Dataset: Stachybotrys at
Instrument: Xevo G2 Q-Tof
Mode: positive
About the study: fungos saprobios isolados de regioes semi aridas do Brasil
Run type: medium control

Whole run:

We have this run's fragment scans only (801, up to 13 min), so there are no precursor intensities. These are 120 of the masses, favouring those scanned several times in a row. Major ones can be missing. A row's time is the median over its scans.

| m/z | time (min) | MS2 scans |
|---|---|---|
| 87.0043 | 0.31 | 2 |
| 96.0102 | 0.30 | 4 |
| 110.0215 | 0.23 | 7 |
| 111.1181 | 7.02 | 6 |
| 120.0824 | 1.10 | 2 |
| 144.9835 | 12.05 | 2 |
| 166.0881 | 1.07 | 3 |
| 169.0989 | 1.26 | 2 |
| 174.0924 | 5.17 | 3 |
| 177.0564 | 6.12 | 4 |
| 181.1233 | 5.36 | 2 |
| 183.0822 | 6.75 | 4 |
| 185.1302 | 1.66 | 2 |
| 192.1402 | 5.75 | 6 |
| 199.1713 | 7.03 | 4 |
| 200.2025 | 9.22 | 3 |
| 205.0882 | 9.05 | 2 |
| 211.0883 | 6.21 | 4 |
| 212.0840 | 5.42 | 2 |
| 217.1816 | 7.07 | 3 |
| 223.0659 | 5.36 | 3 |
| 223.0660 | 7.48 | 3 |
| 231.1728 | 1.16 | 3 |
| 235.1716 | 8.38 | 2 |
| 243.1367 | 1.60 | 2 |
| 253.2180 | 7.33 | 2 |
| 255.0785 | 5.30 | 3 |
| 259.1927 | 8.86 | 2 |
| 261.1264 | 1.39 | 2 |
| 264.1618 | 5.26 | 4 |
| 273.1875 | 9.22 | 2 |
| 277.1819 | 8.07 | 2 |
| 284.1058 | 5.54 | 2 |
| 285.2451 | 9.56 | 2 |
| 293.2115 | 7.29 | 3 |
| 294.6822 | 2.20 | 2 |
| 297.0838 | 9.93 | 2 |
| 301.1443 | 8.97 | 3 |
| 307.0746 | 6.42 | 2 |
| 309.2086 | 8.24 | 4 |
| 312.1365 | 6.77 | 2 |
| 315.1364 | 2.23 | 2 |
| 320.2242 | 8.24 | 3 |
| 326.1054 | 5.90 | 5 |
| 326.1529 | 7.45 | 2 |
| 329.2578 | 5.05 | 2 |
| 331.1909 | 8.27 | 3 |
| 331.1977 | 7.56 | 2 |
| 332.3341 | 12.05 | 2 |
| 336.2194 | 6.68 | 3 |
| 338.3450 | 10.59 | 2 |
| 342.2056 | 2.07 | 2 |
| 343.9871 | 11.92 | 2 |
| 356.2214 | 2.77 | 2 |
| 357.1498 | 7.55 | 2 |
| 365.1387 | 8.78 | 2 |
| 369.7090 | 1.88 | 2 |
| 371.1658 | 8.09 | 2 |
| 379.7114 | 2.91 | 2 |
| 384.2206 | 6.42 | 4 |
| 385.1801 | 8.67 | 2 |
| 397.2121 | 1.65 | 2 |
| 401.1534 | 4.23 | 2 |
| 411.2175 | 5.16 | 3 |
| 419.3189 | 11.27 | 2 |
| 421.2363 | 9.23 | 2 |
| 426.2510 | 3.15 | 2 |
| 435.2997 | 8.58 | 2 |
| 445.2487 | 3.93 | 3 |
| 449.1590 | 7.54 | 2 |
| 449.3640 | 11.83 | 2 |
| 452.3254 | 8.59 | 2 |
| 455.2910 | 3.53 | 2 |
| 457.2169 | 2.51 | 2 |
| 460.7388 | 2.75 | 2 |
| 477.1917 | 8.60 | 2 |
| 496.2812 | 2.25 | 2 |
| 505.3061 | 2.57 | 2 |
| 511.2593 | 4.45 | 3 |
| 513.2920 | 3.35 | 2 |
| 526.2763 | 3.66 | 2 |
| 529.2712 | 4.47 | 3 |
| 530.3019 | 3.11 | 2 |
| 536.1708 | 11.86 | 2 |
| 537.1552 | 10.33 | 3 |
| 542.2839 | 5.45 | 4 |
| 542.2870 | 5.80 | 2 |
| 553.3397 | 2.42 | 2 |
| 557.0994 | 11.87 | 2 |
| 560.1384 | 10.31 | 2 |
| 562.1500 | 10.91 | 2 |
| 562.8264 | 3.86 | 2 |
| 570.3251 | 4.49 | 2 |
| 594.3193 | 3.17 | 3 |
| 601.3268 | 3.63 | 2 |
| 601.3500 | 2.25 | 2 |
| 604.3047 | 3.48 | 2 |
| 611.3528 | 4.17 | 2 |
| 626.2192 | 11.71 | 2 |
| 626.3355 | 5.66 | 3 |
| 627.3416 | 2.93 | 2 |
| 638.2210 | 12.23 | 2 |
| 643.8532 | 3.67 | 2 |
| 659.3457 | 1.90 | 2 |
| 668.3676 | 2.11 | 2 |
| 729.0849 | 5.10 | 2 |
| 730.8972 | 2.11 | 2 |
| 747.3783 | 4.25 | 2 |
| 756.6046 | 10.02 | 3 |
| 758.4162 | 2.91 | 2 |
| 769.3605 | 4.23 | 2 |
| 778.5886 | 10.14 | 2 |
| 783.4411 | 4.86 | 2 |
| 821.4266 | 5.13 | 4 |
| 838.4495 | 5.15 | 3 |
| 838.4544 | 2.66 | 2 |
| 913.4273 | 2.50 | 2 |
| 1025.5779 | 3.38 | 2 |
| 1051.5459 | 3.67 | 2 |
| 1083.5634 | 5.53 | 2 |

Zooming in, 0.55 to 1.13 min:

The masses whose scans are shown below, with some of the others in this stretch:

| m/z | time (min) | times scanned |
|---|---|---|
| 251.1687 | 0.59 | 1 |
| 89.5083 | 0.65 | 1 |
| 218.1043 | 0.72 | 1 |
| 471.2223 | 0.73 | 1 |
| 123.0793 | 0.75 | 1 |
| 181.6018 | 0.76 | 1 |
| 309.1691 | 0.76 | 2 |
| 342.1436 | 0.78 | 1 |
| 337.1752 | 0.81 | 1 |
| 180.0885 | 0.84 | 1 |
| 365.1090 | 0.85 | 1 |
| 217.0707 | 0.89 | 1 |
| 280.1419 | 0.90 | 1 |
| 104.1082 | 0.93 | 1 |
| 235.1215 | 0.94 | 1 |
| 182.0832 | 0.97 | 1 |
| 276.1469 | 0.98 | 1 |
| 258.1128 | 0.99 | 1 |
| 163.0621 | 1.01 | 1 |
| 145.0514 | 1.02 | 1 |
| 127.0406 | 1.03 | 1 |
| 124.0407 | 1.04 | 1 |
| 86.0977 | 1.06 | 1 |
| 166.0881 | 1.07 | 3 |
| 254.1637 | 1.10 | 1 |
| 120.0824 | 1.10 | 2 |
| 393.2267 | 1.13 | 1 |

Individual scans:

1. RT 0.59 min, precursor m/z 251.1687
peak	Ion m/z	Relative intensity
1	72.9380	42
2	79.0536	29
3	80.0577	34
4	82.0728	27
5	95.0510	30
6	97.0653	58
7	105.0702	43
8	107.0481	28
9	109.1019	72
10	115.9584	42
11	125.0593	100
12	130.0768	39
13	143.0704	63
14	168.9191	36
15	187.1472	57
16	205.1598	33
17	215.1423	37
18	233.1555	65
Mass differences fit H2O to 233.1555, CH2O2 to 205.1598.

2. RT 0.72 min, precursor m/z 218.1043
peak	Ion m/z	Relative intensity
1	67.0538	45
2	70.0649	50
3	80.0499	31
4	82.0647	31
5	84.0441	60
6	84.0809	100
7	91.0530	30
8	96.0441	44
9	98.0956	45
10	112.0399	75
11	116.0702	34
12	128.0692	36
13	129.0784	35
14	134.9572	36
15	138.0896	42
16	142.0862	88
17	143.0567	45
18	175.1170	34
Likely formula C9H15NO5 ([M+H]+, ion C9H16NO5+). Confidence 0.73.
Peak assignments:
  67.0538 C5H7+
  70.0649 C4H8N+
  80.0499 C5H6N+
  82.0647 C5H8N+
  84.0441 C4H6NO+
  84.0809 C5H10N+
  91.0530 C7H7+
  96.0441 C5H6NO+
  98.0956 C6H12N+
  112.0399 C5H6NO2+
  116.0702 C5H10NO2+
  142.0862 C7H12NO2+

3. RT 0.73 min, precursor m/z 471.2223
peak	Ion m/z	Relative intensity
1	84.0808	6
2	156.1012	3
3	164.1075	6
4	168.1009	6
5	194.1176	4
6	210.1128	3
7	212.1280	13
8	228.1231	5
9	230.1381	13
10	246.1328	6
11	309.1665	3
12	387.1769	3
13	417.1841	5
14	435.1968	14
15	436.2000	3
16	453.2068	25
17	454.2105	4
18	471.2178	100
[M+H]+ of C18H34N2O12; a weak lead is O=C(O)C(CCCCNCC(=O)C(O)C(O)C(O)CO)NCC(=O)C(O)C(O)C(O)CO or something close to it. Confidence 0.51.
Peak assignments:
  84.0808 C5H10N+
  156.1012 C8H14NO2+
  164.1075 C10H14NO+
  168.1009 C9H14NO2+
  194.1176 C11H16NO2+
  210.1128 C11H16NO3+
  212.1280 C11H18NO3+
  228.1231 C11H18NO4+
  230.1381 C11H20NO4+
  246.1328 C11H20NO5+
  309.1665 C12H25N2O7+
  387.1769 C17H27N2O8+
  435.1968 C18H31N2O10+
  453.2068 C18H33N2O11+
  471.2178 C18H35N2O12+ precursor
Chance of each structure for C18H34N2O12 [M+H]+:
  O=C(O)C(CCCCNCC(=O)C(O)C(O)C(O)CO)NCC(=O)C(O)C(O)C(O)CO (33%)
  NC(CCCCNCC(=O)C(O)C(OC1OC(CO)C(O)C(O)C1O)C(O)CO)C(=O)O (10%)
  NC(CCCCNCC1(O)OCC(O)C(OC2OC(CO)C(O)C(O)C2O)C1O)C(=O)O (3%)
  not listed (54%)

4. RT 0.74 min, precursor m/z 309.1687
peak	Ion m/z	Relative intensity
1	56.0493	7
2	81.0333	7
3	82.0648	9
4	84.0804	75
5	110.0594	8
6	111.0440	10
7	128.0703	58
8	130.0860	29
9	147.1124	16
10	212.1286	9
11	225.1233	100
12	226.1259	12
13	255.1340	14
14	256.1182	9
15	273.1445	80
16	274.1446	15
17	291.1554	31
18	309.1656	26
Likely fructosyl-lysine, NC(CCCCNCC(=O)C(O)C(O)C(O)CO)C(=O)O (C12H24N2O7, [M+H]+). Confidence 0.80. Likely class: Carboxylic acids and derivatives.
Peak assignments:
  56.0493 C3H6N+
  81.0333 C5H5O+
  82.0648 C5H8N+
  84.0804 C5H10N+
  110.0594 C6H8NO+
  111.0440 C6H7O2+
  128.0703 C6H10NO2+
  130.0860 C6H12NO2+
  147.1124 C6H15N2O2+
  212.1286 C11H18NO3+
  225.1233 C11H17N2O3+
  255.1340 C12H19N2O4+
  256.1182 C12H18NO5+
  273.1445 C12H21N2O5+
  291.1554 C12H23N2O6+
  309.1656 C12H25N2O7+ precursor
Chance of each structure for C12H24N2O7 [M+H]+:
  fructosyl-lysine, NC(CCCCNCC(=O)C(O)C(O)C(O)CO)C(=O)O (80%)
  not listed (20%)

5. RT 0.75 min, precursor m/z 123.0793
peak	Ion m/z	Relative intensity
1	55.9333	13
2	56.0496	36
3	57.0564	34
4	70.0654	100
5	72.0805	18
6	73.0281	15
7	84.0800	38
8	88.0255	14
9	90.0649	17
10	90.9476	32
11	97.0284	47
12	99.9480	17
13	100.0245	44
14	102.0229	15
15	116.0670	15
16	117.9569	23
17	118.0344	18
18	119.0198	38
Fragments with one fitting formula: 56.0496 C3H6N+.

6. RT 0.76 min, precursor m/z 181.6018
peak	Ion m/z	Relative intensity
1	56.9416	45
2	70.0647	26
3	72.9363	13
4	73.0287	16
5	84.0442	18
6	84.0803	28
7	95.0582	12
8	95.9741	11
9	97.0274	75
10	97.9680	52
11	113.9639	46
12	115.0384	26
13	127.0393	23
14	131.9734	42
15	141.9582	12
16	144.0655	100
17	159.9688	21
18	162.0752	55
No annotation.

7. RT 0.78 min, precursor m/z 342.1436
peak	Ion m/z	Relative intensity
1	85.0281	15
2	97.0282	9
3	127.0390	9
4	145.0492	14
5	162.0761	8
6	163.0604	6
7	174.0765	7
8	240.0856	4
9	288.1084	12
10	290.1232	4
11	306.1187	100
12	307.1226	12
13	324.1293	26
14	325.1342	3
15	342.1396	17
Composition C12H24NO10+; not identified further. Confidence 1.00.
Peak assignments:
  85.0281 C4H5O2+
  97.0282 C5H5O2+
  127.0390 C6H7O3+
  145.0492 C6H9O4+
  162.0761 C6H12NO4+
  163.0604 C6H11O5+
  174.0765 C7H12NO4+
  288.1084 C12H18NO7+
  306.1187 C12H20NO8+
  324.1293 C12H22NO9+
  342.1396 C12H24NO10+ precursor

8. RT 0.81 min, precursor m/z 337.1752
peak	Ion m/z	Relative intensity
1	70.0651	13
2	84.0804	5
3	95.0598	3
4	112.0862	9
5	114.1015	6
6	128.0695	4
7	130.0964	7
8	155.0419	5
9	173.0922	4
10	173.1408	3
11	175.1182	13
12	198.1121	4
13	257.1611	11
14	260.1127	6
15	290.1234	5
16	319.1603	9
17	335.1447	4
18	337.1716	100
Likely formula C12H24N4O7 ([M+H]+, ion C12H25N4O7+). Confidence 0.93.
Peak assignments:
  70.0651 C4H8N+
  84.0804 C5H10N+
  95.0598 C5H7N2+
  112.0862 C5H10N3+
  114.1015 C5H12N3+
  130.0964 C5H12N3O+
  173.0922 C7H13N2O3+
  175.1182 C6H15N4O2+
  198.1121 C10H16NO3+
  257.1611 C11H21N4O3+
  260.1127 C11H18NO6+
  319.1603 C12H23N4O6+
  337.1716 C12H25N4O7+ precursor
Chance of each structure for C12H24N4O7 [M+H]+:
  N2-Fructopyranosylarginine, N=C(N)NCCCC(NCC1(O)OCC(O)C(O)C1O)C(=O)O (22%)
  NC(N)=NCCCC(NCC(=O)C(O)C(O)C(O)CO)C(=O)O (9%)
  NC(N)=NCCCC(NC1C(O)OC(CO)C(O)C1O)C(=O)O (5%)
  not listed (64%)

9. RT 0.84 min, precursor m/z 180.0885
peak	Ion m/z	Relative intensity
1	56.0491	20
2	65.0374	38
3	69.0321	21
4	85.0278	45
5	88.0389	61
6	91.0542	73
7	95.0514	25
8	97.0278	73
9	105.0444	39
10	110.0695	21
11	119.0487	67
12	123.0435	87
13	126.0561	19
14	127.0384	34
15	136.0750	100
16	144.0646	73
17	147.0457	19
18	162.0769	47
Tentative composition C6H14NO5+.

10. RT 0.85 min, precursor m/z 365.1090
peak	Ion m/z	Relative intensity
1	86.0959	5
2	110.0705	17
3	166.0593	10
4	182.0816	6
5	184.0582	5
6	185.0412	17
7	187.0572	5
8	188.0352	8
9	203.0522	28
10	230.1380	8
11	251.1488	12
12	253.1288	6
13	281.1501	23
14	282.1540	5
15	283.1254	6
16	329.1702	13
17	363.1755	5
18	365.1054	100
Mass differences fit C6H10O5 to 203.0522, C6H12O6 to 185.0412. Fragments with one fitting formula: 110.0705 C5H8N3+, 86.0959 C5H12N+.

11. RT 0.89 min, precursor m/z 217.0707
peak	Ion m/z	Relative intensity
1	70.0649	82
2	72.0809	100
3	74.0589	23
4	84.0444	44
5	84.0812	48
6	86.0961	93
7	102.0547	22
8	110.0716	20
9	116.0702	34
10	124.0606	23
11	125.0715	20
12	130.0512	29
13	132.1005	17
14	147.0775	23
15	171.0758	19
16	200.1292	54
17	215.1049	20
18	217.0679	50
Fragments with one fitting formula: 171.0758 C7H11N2O3+, 125.0715 C6H9N2O+, 84.0444 C4H6NO+, 74.0589 C3H8NO+, 70.0649 C4H8N+.

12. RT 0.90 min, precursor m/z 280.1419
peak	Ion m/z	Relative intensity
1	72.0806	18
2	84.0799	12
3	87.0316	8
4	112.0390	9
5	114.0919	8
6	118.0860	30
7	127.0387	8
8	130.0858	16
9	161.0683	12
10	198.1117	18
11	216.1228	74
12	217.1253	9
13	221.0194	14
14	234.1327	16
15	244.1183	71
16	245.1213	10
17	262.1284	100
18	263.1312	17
Likely formula C11H21NO7 ([M+H]+, ion C11H22NO7+). Confidence 0.97. Likely class: Carboxylic acids and derivatives.
Peak assignments:
  72.0806 C4H10N+
  84.0799 C5H10N+
  112.0390 C5H6NO2+
  114.0919 C6H12NO+
  118.0860 C5H12NO2+
  127.0387 C6H7O3+
  130.0858 C6H12NO2+
  198.1117 C10H16NO3+
  216.1228 C10H18NO4+
  234.1327 C10H20NO5+
  244.1183 C11H18NO5+
  262.1284 C11H20NO6+
Chance of each structure for C11H21NO7 [M+H]+:
  N-(1-Deoxy-1-fructosyl)valine, CC(C)C(NCC1(O)OC(CO)C(O)C1O)C(=O)O (15%)
  CC(C)C(NCC(=O)C(O)C(O)C(O)CO)C(=O)O (8%)
  N-(1-deoxy-fructopyranos-1-yl)-valine betaine, CC(C)C(NCC1(O)OCC(O)C(O)C1O)C(=O)O (7%)
  not listed (70%)

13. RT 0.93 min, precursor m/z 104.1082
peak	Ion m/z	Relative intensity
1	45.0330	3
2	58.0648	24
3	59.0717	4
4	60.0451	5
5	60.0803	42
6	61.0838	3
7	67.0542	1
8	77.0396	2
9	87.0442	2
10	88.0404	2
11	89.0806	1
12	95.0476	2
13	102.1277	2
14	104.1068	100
Likely Choline, C[N+](C)(C)CCO (C5H14NO, [M]+). Confidence 0.88. Likely class: Organonitrogen compounds. A better scan would help confirm this.
Peak assignments:
  45.0330 C2H5O+
  58.0648 C3H8N+ dimethyliminium
  60.0451 C2H6NO+
  60.0803 C3H10N+ protonated trimethylamine
  104.1068 C5H14NO+ precursor
Chance of each structure for C5H14NO [M]+:
  Choline, C[N+](C)(C)CCO (88%)
  not listed (12%)

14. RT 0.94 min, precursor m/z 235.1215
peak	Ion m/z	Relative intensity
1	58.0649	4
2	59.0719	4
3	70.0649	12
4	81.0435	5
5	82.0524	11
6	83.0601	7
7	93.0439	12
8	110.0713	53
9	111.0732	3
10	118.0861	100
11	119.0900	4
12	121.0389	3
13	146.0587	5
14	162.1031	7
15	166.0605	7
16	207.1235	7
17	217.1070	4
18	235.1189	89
Composition C11H15N4O2+; not identified further. Confidence 1.00. Likely class: Carboxylic acids and derivatives.
Peak assignments:
  58.0649 C3H8N+
  70.0649 C4H8N+
  83.0601 C4H7N2+
  93.0439 C5H5N2+
  110.0713 C5H8N3+
  118.0861 C5H12NO2+
  162.1031 C9H12N3+
  166.0605 C7H8N3O2+
  207.1235 C10H15N4O+
  235.1189 C11H15N4O2+ precursor

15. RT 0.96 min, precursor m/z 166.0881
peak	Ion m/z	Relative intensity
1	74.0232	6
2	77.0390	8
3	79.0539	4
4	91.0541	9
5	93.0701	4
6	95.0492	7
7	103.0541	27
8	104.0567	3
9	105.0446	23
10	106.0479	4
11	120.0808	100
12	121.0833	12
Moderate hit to Phenylalanine, NC(Cc1ccccc1)C(=O)O; C9H11NO2 as [M+H]+. The formula is firmer than the structure.
Peak assignments:
  77.0390 C6H5+
  79.0539 C6H7+
  91.0541 C7H7+
  93.0701 C7H9+
  103.0541 C8H7+
  120.0808 C8H10N+

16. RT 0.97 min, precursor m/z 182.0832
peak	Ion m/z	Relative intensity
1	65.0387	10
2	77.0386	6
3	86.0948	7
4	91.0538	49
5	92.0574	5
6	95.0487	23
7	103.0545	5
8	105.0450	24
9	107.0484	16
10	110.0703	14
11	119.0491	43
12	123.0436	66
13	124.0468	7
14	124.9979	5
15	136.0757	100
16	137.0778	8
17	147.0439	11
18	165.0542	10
Likely Tyrosine, NC(Cc1ccc(O)cc1)C(=O)O (C9H11NO3, [M+H]+). Confidence 0.89.
Peak assignments:
  65.0387 C5H5+
  77.0386 C6H5+ phenyl
  91.0538 C7H7+ benzyl/tropylium
  95.0487 C6H7O+
  103.0545 C8H7+
  107.0484 C7H7O+ hydroxybenzyl
  119.0491 C8H7O+
  123.0436 C7H7O2+
  136.0757 C8H10NO+ tyrosine immonium
  147.0439 C9H7O2+
  165.0542 C9H9O3+
Chance of each structure for C9H11NO3 [M+H]+:
  Tyrosine, NC(Cc1ccc(O)cc1)C(=O)O (89%)
  not listed (11%)

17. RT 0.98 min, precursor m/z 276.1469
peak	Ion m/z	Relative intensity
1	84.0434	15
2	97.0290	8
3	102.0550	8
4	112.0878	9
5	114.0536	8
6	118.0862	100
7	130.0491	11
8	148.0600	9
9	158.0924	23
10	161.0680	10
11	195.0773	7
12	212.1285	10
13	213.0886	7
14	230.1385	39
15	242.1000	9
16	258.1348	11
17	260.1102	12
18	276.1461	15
Ranked ion formulas (unconfirmed): C12H22NO6+ 0.89. Top candidate: [M+H]+ of C12H21NO6. If C12H22NO6+: fragments: 258.1348 C12H20NO5+, 230.1385 C11H20NO4+, 212.1285 C11H18NO3+, 148.0600 C5H10NO4+, 130.0491 C5H8NO3+, 118.0862 C5H12NO2+, 102.0550 C4H8NO2+, 97.0290 C5H5O2+, 84.0434 C4H6NO+. Mass differences fit H2O to 258.1348, CH2O2 to 230.1385.

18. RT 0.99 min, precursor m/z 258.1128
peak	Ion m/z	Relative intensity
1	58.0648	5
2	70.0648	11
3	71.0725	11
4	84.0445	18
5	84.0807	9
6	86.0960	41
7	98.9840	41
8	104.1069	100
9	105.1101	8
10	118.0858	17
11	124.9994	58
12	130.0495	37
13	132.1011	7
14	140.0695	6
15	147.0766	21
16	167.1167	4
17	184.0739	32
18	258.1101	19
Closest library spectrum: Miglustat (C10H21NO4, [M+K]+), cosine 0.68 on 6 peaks; too weak to name it. Ranked ion formulas (unconfirmed): C8H21NO6P+ 0.37. Fragments with one fitting formula: 118.0858 C5H12NO2+, 104.1069 C5H14NO+, 86.0960 C5H12N+, 84.0807 C5H10N+, 84.0445 C4H6NO+, 70.0648 C4H8N+, 58.0648 C3H8N+.

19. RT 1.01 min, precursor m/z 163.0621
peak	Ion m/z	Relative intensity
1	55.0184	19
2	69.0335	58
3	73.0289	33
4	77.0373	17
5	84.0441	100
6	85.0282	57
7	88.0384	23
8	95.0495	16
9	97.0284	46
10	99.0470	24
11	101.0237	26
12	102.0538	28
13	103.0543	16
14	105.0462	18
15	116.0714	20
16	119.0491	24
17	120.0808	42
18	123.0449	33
Fragments with one fitting formula: 123.0449 C7H7O2+, 103.0543 C8H7+, 101.0237 C4H5O3+, 95.0495 C6H7O+, 85.0282 C4H5O2+, 84.0441 C4H6NO+, 73.0289 C3H5O2+, 55.0184 C3H3O+.

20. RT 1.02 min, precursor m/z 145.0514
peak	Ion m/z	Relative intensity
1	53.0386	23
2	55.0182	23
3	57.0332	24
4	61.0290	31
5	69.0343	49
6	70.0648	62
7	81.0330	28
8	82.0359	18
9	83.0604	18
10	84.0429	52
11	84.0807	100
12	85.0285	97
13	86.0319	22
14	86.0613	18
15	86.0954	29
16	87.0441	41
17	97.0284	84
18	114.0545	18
Mass differences fit C2H4O2 to 85.0285, CH2O2 + H2O to 81.0330. Fragments with one fitting formula: 87.0441 C4H7O2+, 85.0285 C4H5O2+, 84.0807 C5H10N+, 83.0604 C4H7N2+, 70.0648 C4H8N+, 69.0343 C4H5O+, 61.0290 C2H5O2+, 55.0182 C3H3O+, 53.0386 C4H5+.

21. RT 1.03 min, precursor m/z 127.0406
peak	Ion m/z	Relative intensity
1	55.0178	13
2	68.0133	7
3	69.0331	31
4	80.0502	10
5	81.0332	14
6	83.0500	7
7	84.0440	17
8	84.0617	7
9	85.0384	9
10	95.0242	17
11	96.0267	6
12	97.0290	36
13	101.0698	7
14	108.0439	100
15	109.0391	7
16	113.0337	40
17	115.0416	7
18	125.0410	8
Composition C6H7O3+; not identified further. Some main peaks are unassigned, so the spectrum may be mixed.

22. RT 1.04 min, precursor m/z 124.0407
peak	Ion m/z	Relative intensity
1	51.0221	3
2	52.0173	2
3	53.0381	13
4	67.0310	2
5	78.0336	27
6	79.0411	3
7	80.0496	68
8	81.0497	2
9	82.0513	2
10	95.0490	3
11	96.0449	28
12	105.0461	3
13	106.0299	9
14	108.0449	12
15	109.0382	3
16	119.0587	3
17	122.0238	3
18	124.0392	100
Formula C6H5NO2, ion [M+H]+. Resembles nicotinic acid (C(=O)(O)c1cccnc1) but not peak for peak; possibly an isomer. Alternative with the same formula: Isonicotinic acid (O=C(O)c1ccncc1). (Pyridines and derivatives).
Peak assignments:
  53.0381 C4H5+
  78.0336 C5H4N+
  80.0496 C5H6N+
  96.0449 C5H6NO+
  124.0392 C6H6NO2+ precursor

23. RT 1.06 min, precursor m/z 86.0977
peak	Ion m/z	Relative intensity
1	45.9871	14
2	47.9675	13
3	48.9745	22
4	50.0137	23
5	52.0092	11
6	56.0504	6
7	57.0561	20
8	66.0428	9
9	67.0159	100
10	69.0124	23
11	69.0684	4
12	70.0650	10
Composition C5H12N+; not identified further. May be an in-source fragment. Some main peaks are unassigned, so the spectrum may be mixed.

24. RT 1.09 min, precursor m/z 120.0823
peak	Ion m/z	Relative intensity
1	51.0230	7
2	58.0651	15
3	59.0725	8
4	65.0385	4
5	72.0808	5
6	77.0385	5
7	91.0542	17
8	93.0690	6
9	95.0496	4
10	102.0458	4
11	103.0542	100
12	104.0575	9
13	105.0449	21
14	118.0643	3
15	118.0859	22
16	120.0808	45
Composition C8H10N+; not identified further. May be an in-source fragment. Confidence 1.00.
Peak assignments:
  51.0230 C4H3+
  77.0385 C6H5+
  91.0542 C7H7+
  93.0690 C7H9+
  103.0542 C8H7+
  120.0808 C8H10N+ precursor

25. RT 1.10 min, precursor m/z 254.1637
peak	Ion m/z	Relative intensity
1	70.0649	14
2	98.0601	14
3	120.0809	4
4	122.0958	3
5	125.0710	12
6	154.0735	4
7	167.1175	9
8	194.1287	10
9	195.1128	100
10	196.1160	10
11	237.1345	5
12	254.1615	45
Composition C11H20N5O2+; not identified further. Confidence 1.00. Likely class: Carboxylic acids and derivatives.
Peak assignments:
  70.0649 C4H8N+
  98.0601 C5H8NO+
  120.0809 C8H10N+
  125.0710 C6H9N2O+
  167.1175 C9H15N2O+
  194.1287 C10H16N3O+
  195.1128 C10H15N2O2+
  237.1345 C11H17N4O2+
  254.1615 C11H20N5O2+ precursor

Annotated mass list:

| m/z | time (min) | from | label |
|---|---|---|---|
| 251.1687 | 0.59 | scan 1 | unassigned |
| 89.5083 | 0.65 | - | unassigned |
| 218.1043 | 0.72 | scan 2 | probably C9H15NO5 [M+H]+ |
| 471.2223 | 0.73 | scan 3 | tentatively O=C(O)C(CCCCNCC(=O)C(O)C(O)C(O)CO)NCC(=O)C(O)C(O)C(O)CO or an isomer, C18H34N2O12 [M+H]+ |
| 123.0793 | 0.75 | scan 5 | unassigned |
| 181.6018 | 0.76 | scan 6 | unassigned |
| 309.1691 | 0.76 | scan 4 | likely fructosyl-lysine, C12H24N2O7 [M+H]+ |
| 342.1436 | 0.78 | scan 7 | C12H24NO10+ |
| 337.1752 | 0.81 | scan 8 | probably C12H24N4O7 [M+H]+ |
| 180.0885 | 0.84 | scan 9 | tentatively C6H14NO5+ |
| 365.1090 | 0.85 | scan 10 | unassigned |
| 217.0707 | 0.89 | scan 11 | unassigned |
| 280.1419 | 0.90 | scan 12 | probably C11H21NO7 [M+H]+ |
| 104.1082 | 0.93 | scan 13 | likely Choline, C5H14NO [M]+ |
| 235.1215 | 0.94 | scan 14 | C11H15N4O2+ |
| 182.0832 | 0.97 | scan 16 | likely Tyrosine, C9H11NO3 [M+H]+ |
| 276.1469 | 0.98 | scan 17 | unassigned |
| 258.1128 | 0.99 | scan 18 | unassigned |
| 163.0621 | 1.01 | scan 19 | unassigned |
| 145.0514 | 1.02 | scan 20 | unassigned |
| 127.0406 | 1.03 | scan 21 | probably C6H7O3+ (the spectrum may be mixed) |
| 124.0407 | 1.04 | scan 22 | tentatively nicotinic acid or an isomer, C6H5NO2 [M+H]+ |
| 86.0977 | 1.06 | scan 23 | probably C5H12N+ (the spectrum may be mixed) |
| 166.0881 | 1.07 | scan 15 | tentatively Phenylalanine or an isomer, C9H11NO2 [M+H]+ |
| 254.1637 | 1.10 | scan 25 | C11H20N5O2+ |
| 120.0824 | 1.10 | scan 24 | C8H10N+ |
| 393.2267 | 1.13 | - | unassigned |